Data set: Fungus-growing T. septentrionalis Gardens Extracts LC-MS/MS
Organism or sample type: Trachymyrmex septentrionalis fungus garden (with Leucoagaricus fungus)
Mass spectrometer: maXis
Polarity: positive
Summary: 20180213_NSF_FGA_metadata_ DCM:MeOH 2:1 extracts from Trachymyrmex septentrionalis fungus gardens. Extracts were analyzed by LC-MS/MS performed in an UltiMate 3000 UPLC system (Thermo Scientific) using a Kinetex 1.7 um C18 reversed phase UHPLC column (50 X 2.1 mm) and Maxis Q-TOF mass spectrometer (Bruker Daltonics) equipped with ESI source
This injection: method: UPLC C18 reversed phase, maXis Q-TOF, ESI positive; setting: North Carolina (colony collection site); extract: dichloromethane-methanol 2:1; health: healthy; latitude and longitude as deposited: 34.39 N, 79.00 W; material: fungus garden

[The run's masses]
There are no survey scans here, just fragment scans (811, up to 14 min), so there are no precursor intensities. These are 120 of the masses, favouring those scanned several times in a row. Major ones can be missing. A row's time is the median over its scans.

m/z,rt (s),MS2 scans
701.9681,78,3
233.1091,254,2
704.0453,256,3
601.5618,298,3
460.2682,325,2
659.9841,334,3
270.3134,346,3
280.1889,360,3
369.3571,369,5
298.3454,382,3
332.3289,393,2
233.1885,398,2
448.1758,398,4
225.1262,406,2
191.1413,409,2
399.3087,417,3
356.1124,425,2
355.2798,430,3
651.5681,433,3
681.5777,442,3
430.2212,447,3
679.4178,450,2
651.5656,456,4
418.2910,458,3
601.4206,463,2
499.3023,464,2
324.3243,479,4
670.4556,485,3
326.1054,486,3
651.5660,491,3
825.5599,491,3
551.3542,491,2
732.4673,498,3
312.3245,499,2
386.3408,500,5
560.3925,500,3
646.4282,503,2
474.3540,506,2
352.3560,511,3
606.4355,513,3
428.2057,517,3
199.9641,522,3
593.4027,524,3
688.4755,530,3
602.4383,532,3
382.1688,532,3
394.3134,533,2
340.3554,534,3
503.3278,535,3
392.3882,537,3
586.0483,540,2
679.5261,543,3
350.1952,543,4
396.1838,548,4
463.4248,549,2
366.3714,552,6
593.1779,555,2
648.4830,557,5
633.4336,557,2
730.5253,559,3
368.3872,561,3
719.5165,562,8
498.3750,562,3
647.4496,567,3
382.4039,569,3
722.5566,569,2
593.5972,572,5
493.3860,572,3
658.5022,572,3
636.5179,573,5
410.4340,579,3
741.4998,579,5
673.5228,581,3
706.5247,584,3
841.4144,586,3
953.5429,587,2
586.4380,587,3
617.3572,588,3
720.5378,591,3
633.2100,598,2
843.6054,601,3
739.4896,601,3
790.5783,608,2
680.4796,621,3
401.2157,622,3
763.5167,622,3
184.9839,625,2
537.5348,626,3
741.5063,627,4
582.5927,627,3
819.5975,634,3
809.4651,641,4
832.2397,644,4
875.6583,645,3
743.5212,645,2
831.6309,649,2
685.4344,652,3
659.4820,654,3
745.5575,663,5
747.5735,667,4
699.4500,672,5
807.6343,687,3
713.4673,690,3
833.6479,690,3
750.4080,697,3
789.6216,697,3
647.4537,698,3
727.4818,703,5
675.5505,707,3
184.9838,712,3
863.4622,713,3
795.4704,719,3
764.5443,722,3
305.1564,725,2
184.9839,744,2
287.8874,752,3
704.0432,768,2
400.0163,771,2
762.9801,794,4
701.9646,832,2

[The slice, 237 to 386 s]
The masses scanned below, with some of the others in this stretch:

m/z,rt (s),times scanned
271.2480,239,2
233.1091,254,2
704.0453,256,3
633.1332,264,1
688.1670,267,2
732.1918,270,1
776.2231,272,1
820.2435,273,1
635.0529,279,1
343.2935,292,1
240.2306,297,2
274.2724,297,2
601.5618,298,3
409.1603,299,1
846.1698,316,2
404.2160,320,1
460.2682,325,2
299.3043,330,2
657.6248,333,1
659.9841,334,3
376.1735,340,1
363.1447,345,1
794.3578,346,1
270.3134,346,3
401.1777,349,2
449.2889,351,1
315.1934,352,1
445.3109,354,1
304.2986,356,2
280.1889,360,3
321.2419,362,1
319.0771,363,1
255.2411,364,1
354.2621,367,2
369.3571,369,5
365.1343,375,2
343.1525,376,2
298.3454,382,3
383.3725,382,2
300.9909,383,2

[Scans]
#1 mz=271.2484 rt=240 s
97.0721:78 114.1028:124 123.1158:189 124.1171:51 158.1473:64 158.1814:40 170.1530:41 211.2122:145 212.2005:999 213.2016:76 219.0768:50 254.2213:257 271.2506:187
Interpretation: Neutral losses: NH3 to 254.2213. Likely formula C14H30N4O ([M+H]+, ion C14H31N4O+).
Chance of each structure for C14H30N4O [M+H]+: CC(C)CCCCCC(=O)NCCCCNC(=N)N (in silico) 0.11; CCCCCCCCC(=O)NCCCCNC(=N)N (in silico) 0.03; CCC(C)CCCCC(=O)NCCCCNC(=N)N (in silico) 0.03; not listed 0.83

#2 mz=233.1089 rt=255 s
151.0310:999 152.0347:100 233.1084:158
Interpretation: Ion formula probably C13H17N2S+. This scan alone may not settle the call.

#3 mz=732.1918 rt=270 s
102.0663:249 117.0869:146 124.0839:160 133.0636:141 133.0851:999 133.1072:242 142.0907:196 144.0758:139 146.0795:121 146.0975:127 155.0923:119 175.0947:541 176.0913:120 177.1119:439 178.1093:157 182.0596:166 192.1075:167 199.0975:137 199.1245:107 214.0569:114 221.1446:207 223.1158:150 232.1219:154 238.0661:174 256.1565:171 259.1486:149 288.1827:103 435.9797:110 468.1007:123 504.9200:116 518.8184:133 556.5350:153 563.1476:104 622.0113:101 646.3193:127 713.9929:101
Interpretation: Low-mass fragments fit 146.0975 C10H12N+, 144.0758 C5H10N3O2+.

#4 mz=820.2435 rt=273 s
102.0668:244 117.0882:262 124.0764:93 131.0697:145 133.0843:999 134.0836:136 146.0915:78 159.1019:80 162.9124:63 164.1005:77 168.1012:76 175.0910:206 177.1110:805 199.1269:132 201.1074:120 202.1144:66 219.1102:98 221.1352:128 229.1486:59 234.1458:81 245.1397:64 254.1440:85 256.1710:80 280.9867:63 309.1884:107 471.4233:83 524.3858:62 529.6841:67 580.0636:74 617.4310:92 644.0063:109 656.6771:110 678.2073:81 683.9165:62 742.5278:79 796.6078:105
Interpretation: Low-mass fragments fit 146.0915 C5H12N3O2+, 124.0764 C7H10NO+.

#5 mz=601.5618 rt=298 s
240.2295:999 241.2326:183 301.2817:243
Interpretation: Ion formula probably C34H73N4O4+.

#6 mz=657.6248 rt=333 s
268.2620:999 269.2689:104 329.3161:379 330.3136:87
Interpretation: Ion formula probably C38H81N4O4+.

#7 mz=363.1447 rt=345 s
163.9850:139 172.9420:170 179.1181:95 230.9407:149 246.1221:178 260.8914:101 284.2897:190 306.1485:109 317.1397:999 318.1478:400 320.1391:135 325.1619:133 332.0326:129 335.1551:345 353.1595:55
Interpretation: Neutral losses: HNCO to 320.1391, CH2O2 to 317.1397.

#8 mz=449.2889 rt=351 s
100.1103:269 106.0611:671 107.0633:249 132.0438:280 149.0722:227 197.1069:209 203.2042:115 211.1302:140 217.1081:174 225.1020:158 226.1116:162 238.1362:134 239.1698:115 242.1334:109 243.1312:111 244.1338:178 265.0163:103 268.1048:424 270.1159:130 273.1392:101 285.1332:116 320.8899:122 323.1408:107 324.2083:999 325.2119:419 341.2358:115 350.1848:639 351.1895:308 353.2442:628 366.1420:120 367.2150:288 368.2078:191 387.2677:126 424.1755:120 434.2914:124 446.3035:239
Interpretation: Likely O=C(Nc1ccc(Cc2ccc(NC(=O)NC3CCCCC3)cc2)cc1)NC1CCCCC1 (C27H36N4O2, [M+H]+).
Chance of each structure for C27H36N4O2 [M+H]+: O=C(Nc1ccc(Cc2ccc(NC(=O)NC3CCCCC3)cc2)cc1)NC1CCCCC1 0.72; not listed 0.28

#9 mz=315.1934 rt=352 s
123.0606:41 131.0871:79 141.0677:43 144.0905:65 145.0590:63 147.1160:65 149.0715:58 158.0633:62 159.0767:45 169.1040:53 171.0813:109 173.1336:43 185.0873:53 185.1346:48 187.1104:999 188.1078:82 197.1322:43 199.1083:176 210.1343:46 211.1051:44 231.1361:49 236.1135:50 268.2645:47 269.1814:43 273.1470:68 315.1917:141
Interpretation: Ion formula probably C20H27O3+. This scan alone may not settle the call.

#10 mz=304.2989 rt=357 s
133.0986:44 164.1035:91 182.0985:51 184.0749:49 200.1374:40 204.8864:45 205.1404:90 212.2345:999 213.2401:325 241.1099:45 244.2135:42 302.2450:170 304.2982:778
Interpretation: Ion formula probably C21H38N+. Some main peaks are unassigned, so the spectrum may be mixed.

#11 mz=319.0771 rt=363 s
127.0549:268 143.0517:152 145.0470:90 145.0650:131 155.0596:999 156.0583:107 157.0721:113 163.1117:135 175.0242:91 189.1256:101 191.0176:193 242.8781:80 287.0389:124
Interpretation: Likely formula C20H14O2S ([M+H]+, ion C20H15O2S+). Some main peaks are unassigned, so the spectrum may be mixed.

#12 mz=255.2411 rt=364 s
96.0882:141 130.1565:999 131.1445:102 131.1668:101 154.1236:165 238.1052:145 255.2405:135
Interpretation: Ion formula probably C15H31N2O+. This scan alone may not settle the call. Some main peaks are unassigned, so the spectrum may be mixed.

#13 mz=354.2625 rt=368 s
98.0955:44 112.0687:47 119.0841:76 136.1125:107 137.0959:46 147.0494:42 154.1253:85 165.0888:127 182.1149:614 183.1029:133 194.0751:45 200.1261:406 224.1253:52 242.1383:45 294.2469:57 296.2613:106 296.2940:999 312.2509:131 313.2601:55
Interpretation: Neutral losses: C2H2O to 312.2509. Composition C20H36NO4+; not identified further. This scan alone may not settle the call. Some main peaks are unassigned, so the spectrum may be mixed.

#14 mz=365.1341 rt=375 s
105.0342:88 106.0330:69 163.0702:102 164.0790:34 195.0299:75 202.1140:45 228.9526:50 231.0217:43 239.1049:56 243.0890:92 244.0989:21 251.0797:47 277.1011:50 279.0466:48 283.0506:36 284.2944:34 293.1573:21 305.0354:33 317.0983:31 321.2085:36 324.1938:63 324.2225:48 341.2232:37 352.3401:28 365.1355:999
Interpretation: Composition C20H22NaO5+; not identified further. Another ion of the same compound would help confirm this.

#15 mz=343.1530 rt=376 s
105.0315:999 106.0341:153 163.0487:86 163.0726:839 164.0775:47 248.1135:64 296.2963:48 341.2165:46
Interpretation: Composition C20H23O5+; not identified further. This scan alone may not settle the call. Some main peaks are unassigned, so the spectrum may be mixed.

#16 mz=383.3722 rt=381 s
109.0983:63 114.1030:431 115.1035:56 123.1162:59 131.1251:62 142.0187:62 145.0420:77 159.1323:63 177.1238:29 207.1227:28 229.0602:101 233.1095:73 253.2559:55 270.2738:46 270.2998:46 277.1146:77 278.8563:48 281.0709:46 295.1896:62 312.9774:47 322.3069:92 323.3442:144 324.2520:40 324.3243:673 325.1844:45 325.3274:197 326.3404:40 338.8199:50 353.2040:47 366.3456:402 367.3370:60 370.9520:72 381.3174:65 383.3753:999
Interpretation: Neutral losses: NH3 to 366.3456. Likely formula C22H46N4O ([M+H]+, ion C22H47N4O+). Class: Fatty Acyls.
Chance of each structure for C22H46N4O [M+H]+: CCCCCCCCCCCCCCCCC(=O)NCCCCNC(=N)N (in silico) 0.08; 5-(diaminomethylideneamino)-N-hexadecylpentanamide, CCCCCCCCCCCCCCCCNC(=O)CCCCN=C(N)N 0.04; not listed 0.88

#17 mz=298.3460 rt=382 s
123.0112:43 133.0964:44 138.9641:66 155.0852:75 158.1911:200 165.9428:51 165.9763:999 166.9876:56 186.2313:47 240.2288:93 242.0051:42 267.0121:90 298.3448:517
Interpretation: Ion formula probably C20H44N+. Some main peaks are unassigned, so the spectrum may be mixed.

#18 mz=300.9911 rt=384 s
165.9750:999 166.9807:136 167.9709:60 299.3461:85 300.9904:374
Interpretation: Composition C14H9N2S3+; not identified further. This scan alone may not settle the call.

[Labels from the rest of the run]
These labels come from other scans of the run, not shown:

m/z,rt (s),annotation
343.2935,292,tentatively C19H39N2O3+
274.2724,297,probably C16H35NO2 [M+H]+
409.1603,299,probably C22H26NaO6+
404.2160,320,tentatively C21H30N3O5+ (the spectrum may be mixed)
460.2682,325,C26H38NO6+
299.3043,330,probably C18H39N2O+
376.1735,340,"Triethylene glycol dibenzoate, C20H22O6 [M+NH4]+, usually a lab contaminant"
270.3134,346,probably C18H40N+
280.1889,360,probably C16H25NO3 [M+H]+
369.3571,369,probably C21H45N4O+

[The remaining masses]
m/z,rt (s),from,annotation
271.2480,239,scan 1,probably C14H30N4O [M+H]+
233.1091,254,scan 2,tentatively C13H17N2S+
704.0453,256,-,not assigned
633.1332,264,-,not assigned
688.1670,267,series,"likely an ethoxylated polymer, in a series 44.026 Da apart in neutral mass"
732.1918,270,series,"likely an ethoxylated polymer, in a series 44.026 Da apart in neutral mass"
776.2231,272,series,"likely an ethoxylated polymer, in a series 44.026 Da apart in neutral mass"
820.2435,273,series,"likely an ethoxylated polymer, in a series 44.026 Da apart in neutral mass"
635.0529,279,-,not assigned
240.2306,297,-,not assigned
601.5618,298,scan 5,tentatively C34H73N4O4+
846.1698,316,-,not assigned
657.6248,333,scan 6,tentatively C38H81N4O4+
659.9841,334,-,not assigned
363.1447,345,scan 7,not assigned
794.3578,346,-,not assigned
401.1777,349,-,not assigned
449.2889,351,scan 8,"likely O=C(Nc1ccc(Cc2ccc(NC(=O)NC3CCCCC3)cc2)cc1)NC1CCCCC1, C27H36N4O2 [M+H]+, usually a lab contaminant"
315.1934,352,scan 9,tentatively C20H27O3+
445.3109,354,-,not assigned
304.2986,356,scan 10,tentatively C21H38N+ (the spectrum may be mixed)
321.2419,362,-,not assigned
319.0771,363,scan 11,probably C20H14O2S [M+H]+ (the spectrum may be mixed)
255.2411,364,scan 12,tentatively C15H31N2O+ (the spectrum may be mixed)
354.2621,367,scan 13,probably C20H36NO4+ (the spectrum may be mixed)
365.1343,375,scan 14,probably C20H22NaO5+
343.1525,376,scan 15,probably C20H23O5+ (the spectrum may be mixed)
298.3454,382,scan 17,tentatively C20H44N+ (the spectrum may be mixed)
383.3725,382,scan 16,probably C22H46N4O [M+H]+
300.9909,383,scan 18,probably C14H9N2S3+